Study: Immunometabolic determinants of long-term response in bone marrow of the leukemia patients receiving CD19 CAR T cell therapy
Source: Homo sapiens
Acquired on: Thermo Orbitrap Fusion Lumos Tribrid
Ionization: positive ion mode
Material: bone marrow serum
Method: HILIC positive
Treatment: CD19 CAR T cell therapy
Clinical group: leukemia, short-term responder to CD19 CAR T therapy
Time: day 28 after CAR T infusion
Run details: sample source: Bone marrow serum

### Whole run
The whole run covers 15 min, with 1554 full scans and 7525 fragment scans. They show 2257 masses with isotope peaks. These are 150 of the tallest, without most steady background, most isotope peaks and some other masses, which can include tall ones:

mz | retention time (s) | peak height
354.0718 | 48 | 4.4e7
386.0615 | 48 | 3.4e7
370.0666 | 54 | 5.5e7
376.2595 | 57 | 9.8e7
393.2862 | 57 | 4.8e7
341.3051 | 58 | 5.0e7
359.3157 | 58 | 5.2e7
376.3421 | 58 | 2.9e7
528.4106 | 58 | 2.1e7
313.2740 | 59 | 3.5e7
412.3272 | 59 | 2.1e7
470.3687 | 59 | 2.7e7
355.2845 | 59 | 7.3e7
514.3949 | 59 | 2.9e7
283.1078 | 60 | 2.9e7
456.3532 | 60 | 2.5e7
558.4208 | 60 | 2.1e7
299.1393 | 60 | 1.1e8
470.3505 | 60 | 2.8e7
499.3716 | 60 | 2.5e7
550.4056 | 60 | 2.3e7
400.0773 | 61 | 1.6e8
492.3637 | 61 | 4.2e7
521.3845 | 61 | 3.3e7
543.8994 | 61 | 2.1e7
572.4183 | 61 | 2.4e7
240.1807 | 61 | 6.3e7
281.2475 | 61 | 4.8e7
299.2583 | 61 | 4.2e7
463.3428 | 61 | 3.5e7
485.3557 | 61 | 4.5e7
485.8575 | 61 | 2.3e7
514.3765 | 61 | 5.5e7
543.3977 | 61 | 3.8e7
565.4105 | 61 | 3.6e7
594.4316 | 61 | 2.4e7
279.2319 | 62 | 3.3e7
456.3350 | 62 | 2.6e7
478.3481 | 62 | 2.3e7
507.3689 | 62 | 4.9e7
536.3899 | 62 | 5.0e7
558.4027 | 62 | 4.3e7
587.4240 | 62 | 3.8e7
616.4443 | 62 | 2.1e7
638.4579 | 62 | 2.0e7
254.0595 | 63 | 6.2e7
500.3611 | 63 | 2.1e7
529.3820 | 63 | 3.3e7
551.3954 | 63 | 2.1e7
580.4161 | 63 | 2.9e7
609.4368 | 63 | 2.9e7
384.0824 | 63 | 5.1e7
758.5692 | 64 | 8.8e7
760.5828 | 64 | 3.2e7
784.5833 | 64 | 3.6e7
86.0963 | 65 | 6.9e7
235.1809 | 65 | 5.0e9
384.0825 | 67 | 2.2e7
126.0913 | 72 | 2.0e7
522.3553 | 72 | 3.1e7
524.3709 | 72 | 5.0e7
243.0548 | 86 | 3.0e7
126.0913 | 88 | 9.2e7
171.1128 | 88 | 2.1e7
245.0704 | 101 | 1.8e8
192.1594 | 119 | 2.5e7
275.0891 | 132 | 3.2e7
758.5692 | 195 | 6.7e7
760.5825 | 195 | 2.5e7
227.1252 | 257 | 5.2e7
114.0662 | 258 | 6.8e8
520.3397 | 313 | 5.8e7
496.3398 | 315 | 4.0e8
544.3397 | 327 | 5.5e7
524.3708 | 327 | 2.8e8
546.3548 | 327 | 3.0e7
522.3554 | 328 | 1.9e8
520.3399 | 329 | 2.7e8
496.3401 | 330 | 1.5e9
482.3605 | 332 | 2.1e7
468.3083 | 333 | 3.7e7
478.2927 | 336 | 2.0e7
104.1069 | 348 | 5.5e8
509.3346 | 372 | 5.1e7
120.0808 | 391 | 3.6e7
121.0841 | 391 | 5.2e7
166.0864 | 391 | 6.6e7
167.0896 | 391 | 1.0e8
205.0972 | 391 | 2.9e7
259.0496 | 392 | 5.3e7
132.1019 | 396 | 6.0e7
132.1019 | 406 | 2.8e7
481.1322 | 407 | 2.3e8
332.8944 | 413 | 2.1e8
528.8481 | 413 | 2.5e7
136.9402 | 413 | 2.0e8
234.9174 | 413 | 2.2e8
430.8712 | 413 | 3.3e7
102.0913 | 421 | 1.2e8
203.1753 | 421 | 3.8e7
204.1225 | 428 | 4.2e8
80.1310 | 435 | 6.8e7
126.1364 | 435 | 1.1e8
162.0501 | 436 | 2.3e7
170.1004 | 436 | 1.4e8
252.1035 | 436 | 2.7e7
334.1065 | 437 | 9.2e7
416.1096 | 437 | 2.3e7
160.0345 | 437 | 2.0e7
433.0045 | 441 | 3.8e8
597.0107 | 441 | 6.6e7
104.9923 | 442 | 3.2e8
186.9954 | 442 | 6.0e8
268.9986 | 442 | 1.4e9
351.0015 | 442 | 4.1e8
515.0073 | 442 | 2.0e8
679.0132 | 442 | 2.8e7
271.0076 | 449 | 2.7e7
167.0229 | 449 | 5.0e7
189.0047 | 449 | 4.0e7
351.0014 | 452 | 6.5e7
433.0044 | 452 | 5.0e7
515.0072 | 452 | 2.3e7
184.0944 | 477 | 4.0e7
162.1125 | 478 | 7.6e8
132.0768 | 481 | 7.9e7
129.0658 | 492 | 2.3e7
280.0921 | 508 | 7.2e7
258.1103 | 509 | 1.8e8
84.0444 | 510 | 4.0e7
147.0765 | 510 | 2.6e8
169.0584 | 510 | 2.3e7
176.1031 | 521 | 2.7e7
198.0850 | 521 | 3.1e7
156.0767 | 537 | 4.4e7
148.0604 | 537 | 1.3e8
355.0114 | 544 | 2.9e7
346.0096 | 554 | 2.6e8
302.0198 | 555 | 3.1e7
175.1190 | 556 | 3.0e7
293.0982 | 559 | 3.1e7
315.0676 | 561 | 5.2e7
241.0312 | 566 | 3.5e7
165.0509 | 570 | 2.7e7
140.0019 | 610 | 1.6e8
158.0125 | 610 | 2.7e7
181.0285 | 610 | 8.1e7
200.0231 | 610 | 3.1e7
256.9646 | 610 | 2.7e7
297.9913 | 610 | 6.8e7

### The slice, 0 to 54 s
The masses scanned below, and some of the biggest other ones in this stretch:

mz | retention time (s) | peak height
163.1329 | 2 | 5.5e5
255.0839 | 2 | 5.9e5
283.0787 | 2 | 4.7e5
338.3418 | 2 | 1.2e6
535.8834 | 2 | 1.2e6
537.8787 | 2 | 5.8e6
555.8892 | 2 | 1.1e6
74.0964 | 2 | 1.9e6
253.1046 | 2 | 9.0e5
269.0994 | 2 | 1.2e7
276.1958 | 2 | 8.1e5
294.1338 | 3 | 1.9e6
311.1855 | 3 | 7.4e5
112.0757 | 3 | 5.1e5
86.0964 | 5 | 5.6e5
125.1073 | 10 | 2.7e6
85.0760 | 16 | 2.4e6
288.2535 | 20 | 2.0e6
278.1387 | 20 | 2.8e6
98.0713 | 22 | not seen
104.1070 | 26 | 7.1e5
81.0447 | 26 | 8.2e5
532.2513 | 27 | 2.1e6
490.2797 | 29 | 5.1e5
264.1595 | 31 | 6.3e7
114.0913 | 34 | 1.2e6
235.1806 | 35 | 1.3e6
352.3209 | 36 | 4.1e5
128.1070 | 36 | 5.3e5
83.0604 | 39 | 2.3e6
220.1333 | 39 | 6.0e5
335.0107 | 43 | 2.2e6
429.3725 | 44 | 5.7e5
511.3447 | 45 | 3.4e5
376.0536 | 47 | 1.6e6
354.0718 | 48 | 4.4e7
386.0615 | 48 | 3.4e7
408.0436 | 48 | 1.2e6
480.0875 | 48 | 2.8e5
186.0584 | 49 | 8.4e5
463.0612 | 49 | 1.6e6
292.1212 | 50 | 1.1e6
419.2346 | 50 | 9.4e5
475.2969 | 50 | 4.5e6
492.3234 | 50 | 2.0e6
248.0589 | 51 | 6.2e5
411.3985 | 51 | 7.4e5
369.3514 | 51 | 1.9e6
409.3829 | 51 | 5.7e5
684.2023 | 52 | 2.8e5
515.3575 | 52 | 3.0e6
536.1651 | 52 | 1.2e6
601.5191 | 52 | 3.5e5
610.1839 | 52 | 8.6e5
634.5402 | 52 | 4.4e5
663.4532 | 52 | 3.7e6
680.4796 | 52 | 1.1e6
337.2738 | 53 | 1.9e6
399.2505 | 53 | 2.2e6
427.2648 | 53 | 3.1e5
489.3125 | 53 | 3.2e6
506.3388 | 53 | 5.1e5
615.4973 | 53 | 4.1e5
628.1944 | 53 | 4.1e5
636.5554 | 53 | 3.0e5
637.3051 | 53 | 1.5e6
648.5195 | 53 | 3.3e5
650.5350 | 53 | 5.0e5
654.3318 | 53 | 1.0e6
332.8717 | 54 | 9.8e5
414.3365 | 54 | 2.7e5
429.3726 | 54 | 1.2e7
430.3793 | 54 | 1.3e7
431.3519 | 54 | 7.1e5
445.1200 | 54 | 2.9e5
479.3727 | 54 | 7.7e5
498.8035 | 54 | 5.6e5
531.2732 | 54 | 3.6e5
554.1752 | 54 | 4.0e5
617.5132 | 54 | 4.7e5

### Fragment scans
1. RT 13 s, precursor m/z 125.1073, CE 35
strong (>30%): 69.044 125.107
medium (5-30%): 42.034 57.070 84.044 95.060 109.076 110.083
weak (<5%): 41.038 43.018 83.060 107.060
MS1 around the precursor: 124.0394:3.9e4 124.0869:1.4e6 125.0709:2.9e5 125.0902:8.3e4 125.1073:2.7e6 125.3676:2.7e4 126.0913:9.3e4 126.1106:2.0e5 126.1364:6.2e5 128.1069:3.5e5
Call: Composition C7H13N2+; not identified further. Confidence 1.00.

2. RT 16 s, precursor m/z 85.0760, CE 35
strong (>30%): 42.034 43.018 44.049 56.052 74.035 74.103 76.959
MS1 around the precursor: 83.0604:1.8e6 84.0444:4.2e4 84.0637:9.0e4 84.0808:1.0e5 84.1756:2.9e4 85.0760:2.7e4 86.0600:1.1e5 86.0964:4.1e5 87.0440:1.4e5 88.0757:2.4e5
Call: Composition C4H9N2+; not identified further. This scan alone may not settle the call. Some main peaks are unassigned, so the spectrum may be mixed.

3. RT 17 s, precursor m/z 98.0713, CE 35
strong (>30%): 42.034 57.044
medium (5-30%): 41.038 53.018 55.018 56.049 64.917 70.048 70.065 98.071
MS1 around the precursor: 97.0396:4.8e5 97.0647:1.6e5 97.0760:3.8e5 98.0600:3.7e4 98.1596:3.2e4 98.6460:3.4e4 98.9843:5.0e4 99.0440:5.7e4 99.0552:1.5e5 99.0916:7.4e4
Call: Composition C4H8N3+; not identified further. Confidence 1.00.

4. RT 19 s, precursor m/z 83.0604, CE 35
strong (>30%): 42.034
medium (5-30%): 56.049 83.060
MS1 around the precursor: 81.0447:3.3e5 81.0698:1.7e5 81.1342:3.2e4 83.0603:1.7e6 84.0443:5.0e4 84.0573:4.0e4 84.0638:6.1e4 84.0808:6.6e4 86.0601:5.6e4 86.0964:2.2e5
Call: Composition C4H7N2+; not identified further. Confidence 0.99.

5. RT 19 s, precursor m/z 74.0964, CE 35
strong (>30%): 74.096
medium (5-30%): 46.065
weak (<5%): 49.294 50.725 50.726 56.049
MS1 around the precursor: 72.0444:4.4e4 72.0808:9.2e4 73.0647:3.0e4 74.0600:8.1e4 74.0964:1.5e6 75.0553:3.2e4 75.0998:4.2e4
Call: Precursor loses C2H4 to 46.065. Composition C4H12N+; not identified further. May be an in-source fragment. Confidence 1.00.

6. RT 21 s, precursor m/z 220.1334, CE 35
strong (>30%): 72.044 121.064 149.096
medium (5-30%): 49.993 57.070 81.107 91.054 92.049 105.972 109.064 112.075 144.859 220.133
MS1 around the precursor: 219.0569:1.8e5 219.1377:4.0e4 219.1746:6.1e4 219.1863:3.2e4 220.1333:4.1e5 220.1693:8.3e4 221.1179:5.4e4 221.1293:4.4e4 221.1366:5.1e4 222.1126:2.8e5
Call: Composition C13H18NO2+; not identified further. Confidence 0.98.

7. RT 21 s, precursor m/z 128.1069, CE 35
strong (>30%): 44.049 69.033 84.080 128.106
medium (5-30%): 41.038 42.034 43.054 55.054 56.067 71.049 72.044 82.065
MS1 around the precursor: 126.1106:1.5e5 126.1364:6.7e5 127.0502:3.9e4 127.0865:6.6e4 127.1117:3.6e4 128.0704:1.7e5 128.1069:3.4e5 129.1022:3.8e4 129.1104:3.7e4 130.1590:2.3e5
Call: Composition C7H14NO+; not identified further. Confidence 0.99.

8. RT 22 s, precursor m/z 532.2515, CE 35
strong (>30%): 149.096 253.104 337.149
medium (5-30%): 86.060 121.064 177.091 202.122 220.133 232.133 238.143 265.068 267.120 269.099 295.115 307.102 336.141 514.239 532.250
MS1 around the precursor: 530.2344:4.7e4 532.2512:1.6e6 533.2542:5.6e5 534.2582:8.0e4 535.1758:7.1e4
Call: Precursor loses H2O to 514.239. Fragments with one fitting formula: 149.096 C10H13O+, 121.064 C8H9O+, 86.060 C4H8NO+. Formula candidates: C26H39NNaO9+, score 0.83. Top candidate: [M+Na]+ of C26H39NO9. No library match.

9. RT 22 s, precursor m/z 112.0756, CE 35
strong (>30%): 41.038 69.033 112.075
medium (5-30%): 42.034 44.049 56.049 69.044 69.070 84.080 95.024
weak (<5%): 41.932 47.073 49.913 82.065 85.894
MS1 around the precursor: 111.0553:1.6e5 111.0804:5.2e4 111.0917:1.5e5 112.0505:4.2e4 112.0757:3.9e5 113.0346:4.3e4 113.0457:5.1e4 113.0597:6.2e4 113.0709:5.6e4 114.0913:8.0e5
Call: Composition C6H10NO+; not identified further. Confidence 1.00.

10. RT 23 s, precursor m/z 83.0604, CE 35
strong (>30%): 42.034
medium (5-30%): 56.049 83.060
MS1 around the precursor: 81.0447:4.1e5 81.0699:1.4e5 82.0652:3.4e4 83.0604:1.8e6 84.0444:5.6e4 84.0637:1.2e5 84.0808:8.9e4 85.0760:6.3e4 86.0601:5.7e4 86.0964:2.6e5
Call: Composition C4H7N2+; not identified further. Confidence 0.99.

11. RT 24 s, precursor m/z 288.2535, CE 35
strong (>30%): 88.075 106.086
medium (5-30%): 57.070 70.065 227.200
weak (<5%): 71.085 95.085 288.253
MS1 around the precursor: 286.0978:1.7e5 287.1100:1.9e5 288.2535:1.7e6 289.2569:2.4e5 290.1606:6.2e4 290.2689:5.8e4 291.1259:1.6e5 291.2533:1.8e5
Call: C16H33NO3, seen as [M+H]+. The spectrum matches Lauryl diethanolamide, CCCCCCCCCCCC(=O)N(CCO)CCO (MSI level 2). Branching and double-bond position are not determined by this spectrum.

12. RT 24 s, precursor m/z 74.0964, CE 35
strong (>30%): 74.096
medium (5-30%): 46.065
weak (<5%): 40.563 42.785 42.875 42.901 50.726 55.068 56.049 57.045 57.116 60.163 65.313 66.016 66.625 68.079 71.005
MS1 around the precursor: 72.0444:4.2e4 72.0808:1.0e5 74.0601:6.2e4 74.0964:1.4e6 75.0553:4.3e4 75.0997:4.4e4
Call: Precursor loses C2H4 to 46.065. Composition C4H12N+; not identified further. May be an in-source fragment. Confidence 1.00.

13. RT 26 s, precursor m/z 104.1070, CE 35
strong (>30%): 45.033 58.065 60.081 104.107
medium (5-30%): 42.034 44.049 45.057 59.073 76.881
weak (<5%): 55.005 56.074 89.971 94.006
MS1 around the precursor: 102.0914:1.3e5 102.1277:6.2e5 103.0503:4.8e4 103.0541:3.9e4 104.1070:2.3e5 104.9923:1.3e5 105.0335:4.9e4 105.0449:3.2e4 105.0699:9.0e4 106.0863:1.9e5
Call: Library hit: Choline; C5H14NO; [M]+; C[N+](C)(C)CCO.

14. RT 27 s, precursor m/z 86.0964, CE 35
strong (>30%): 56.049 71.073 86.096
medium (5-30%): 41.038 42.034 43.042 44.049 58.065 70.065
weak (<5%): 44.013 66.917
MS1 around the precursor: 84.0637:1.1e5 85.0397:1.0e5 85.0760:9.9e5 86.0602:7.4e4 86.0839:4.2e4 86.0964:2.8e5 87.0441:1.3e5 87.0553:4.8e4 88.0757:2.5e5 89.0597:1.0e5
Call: Composition C5H12N+; not identified further. May be an in-source fragment. Confidence 1.00.

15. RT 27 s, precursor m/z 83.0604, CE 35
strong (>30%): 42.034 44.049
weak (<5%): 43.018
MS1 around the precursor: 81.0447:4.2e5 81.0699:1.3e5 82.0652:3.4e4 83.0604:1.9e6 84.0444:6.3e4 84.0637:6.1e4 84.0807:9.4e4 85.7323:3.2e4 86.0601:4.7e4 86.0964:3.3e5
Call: Best ion formula, uncertain: C4H7N2+. Confidence 0.89.

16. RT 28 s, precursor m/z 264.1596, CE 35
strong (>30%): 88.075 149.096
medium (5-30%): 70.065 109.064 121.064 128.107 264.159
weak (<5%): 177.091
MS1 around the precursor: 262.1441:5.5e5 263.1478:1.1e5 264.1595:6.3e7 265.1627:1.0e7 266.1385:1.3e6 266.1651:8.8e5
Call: Composition C15H22NO3+; not identified further. Confidence 1.00.

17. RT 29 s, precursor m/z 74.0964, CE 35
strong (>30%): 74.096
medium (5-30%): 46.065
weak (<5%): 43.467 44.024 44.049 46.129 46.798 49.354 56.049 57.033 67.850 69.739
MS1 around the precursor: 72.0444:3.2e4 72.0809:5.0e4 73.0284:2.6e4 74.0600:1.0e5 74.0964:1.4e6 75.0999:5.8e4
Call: Precursor loses C2H4 to 46.065. Composition C4H12N+; not identified further. Confidence 1.00. Class: Organonitrogen compounds. May be an in-source fragment.

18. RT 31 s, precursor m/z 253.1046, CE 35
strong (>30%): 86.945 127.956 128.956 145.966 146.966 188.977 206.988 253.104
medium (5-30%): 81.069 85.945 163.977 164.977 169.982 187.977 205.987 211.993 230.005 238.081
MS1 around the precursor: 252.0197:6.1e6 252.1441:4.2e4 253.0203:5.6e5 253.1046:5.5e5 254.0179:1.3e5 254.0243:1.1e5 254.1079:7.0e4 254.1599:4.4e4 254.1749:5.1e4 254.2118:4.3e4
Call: Best ion formula, uncertain: C11H18NaO5+. This spectrum alone may not be enough to confirm it. Some main peaks are unassigned, so the spectrum may be mixed. The spectrum may be mixed.

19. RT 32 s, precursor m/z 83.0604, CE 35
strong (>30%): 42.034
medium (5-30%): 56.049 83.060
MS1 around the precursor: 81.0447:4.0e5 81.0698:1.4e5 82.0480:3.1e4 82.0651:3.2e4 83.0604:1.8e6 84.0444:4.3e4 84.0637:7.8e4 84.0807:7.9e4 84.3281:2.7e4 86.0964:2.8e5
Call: Composition C4H7N2+; not identified further. Confidence 0.99.

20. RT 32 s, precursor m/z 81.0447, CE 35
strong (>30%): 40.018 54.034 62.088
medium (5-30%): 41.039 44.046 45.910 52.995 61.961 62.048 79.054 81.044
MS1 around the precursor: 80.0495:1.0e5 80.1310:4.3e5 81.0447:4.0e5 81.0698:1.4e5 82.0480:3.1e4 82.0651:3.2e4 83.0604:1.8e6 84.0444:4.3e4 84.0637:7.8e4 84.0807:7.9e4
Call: Precursor loses HCN to 54.034. Composition C4H5N2+; not identified further. This scan alone may not settle the call. Confidence 0.97.

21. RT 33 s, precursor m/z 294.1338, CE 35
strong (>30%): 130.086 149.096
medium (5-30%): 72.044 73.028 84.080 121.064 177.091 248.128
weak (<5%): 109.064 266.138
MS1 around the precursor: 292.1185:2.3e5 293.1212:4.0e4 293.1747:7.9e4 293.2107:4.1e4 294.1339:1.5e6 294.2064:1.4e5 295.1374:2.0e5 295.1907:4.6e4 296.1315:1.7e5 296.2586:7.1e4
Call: Likely formula C15H19NO5 ([M+H]+, ion C15H20NO5+). Confidence 0.97.

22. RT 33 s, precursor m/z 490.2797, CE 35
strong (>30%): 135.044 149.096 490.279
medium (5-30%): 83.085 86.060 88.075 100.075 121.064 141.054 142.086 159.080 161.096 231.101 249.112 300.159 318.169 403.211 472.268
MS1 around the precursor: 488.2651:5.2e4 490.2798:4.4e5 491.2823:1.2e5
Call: Composition C27H40NO7+; not identified further. Confidence 0.95.

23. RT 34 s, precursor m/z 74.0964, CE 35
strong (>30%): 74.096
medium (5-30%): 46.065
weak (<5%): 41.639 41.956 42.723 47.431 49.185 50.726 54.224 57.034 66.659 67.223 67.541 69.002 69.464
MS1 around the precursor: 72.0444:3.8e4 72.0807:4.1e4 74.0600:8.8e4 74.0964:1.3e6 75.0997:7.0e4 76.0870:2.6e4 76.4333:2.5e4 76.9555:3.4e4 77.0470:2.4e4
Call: Precursor loses C2H4 to 46.065. Composition C4H12N+; not identified further. Confidence 1.00. Class: Organonitrogen compounds. May be an in-source fragment.

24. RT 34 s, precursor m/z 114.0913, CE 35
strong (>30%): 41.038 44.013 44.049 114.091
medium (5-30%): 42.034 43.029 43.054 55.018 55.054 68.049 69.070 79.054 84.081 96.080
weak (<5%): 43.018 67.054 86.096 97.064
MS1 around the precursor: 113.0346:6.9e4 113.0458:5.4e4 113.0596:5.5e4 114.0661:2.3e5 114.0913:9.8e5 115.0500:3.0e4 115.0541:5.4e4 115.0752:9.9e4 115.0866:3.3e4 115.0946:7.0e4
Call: Composition C6H12NO+; not identified further. Confidence 1.00.

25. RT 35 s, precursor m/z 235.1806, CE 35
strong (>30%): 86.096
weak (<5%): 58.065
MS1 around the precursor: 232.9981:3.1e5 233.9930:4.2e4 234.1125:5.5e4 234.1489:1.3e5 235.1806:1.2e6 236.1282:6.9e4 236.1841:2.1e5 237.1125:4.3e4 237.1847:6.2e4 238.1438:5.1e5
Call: Likely formula C14H22N2O ([M+H]+, ion C14H23N2O+). Confidence 0.99.

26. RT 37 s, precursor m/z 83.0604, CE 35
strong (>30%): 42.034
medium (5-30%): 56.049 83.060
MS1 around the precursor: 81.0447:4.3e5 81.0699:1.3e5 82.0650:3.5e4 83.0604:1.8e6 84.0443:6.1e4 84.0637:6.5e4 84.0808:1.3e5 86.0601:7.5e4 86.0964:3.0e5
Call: Composition C4H7N2+; not identified further. Confidence 0.99.

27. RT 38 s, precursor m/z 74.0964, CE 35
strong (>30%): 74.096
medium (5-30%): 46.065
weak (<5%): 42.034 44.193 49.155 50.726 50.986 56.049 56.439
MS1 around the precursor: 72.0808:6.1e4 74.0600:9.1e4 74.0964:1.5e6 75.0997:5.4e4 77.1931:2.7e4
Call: Precursor loses C2H4 to 46.065. Composition C4H12N+; not identified further. May be an in-source fragment. Confidence 1.00.

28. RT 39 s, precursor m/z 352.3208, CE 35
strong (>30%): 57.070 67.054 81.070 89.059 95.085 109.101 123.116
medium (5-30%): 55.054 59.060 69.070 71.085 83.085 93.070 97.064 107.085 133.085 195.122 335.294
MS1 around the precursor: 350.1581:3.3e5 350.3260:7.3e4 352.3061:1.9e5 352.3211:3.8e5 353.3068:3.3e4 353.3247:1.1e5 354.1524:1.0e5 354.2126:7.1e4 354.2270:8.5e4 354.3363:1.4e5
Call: Precursor loses NH3 to 335.294. Likely formula C22H38O2 ([M+NH4]+, ion C22H42NO2+). Confidence 0.71.

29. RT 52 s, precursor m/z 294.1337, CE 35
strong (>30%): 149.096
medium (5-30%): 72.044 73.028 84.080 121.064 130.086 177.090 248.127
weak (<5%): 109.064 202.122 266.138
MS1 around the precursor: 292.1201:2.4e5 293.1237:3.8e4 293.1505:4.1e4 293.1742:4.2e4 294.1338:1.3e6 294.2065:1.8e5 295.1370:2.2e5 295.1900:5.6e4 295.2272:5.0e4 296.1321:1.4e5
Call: Likely formula C15H19NO5 ([M+H]+, ion C15H20NO5+). Confidence 0.97.

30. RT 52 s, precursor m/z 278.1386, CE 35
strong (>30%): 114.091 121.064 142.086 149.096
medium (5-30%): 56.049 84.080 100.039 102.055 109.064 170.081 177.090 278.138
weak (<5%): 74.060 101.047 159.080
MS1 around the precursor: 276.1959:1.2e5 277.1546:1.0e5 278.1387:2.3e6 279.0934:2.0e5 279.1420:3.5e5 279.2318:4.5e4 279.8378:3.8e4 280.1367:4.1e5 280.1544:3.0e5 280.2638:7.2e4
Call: Composition C15H20NO4+; not identified further. Confidence 0.99.

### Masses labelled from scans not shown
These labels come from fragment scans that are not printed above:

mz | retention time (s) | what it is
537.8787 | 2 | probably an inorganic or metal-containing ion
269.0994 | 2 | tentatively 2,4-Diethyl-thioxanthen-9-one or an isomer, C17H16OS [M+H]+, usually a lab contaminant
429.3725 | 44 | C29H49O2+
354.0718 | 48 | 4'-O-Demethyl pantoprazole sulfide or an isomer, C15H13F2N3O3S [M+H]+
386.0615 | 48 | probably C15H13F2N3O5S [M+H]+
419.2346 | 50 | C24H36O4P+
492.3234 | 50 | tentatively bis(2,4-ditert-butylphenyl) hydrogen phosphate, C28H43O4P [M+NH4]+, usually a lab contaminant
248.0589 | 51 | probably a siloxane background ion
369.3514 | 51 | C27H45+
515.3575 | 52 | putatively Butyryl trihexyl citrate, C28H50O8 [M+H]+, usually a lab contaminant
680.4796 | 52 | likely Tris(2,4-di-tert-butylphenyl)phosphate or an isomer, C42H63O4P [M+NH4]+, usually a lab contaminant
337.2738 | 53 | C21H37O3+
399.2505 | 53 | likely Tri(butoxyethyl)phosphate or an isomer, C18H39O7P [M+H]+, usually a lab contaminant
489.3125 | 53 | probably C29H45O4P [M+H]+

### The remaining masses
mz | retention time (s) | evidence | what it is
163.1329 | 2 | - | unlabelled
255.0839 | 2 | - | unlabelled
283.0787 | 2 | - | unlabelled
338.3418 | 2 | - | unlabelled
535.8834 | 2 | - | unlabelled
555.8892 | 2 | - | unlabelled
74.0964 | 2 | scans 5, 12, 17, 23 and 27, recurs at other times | C4H12N+ (perhaps background, or a peak's tail)
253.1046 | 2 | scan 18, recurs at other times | tentatively C11H18NaO5+ (the spectrum may be mixed) (perhaps background, or a peak's tail)
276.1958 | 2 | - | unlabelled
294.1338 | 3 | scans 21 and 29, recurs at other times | probably C15H19NO5 [M+H]+ (perhaps background, or a peak's tail)
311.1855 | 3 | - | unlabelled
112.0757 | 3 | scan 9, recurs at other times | C6H10NO+ (perhaps background, or a peak's tail)
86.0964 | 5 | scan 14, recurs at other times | C5H12N+ (perhaps background, or a peak's tail)
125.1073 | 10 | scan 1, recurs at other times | C7H13N2+ (perhaps background, or a peak's tail)
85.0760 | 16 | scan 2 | probably C4H9N2+ (the spectrum may be mixed)
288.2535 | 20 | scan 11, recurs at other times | putatively Lauryl diethanolamide or an isomer, C16H33NO3 [M+H]+, usually a lab contaminant (perhaps background, or a peak's tail)
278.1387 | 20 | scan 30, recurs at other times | C15H20NO4+ (perhaps background, or a peak's tail)
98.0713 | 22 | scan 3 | C4H8N3+ (not in the survey scan, so doubtful)
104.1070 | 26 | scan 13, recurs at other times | putatively Choline, C5H14NO [M]+ (perhaps background, or a peak's tail)
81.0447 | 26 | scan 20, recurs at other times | probably C4H5N2+ (perhaps background, or a peak's tail)
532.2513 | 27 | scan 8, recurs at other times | unlabelled (perhaps background, or a peak's tail)
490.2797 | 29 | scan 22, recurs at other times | C27H40NO7+ (perhaps background, or a peak's tail)
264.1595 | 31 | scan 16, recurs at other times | C15H22NO3+ (perhaps background, or a peak's tail)
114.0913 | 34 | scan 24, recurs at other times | C6H12NO+ (perhaps background, or a peak's tail)
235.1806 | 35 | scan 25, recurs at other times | probably C14H22N2O [M+H]+ (perhaps background, or a peak's tail)
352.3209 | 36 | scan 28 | probably C22H38O2 [M+NH4]+
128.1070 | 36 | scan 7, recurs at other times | C7H14NO+ (perhaps background, or a peak's tail)
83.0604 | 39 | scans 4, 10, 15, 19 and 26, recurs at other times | C4H7N2+ (perhaps background, or a peak's tail)
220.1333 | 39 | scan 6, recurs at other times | C13H18NO2+ (perhaps background, or a peak's tail)
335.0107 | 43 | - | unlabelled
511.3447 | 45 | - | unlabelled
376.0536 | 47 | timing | probably [M+Na]+ of the molecule that gives 354.0718 (4'-O-Demethyl pantoprazole sulfide or an isomer)
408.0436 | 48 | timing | probably [M+Na]+ of the molecule that gives 386.0615 (C15H13F2N3O5S)
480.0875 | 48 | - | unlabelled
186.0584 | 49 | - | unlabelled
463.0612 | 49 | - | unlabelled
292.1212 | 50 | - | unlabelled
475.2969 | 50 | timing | probably [M+H]+ of the molecule that gives 492.3234 (C28H43O4P), usually a lab contaminant
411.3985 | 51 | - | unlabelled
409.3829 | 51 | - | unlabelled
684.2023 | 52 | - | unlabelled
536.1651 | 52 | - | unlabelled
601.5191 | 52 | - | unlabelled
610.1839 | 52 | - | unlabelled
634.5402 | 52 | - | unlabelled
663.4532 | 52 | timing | probably [M+H]+ of the molecule that gives 680.4796 (likely Tris(2,4-di-tert-butylphenyl)phosphate or an isomer), usually a lab contaminant
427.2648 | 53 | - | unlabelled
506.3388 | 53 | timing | probably [M+NH4]+ of the molecule that gives 489.3125 (C29H45O4P)
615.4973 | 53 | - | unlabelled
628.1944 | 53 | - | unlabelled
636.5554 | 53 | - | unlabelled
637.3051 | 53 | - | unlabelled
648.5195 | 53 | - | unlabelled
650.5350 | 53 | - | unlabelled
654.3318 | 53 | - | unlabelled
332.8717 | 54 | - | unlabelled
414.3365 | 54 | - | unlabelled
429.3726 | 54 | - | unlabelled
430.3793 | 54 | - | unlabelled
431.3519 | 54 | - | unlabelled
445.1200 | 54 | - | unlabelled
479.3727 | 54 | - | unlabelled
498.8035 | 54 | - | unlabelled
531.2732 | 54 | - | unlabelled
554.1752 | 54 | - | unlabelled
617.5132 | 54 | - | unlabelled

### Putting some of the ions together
- At 48 s, 2 masses probably come from one molecule, 4'-O-Demethyl pantoprazole sulfide or an isomer (C15H13F2N3O3S): 354.0718 [M+H]+ and 376.0536 [M+Na]+.
- At 48 s, 2 masses probably come from one molecule, C15H13F2N3O5S: 386.0615 [M+H]+ and 408.0436 [M+Na]+.
- At 50 s, 2 masses probably come from one molecule, tentatively bis(2,4-ditert-butylphenyl) hydrogen phosphate (C28H43O4P), usually a lab contaminant: 492.3234 [M+NH4]+ and 475.2969 [M+H]+.
- At 52 s, 2 masses probably come from one molecule, likely Tris(2,4-di-tert-butylphenyl)phosphate or an isomer (C42H63O4P), usually a lab contaminant: 680.4796 [M+NH4]+ and 663.4532 [M+H]+.
- At 53 s, 2 masses probably come from one molecule, C29H45O4P: 489.3125 [M+H]+ and 506.3388 [M+NH4]+.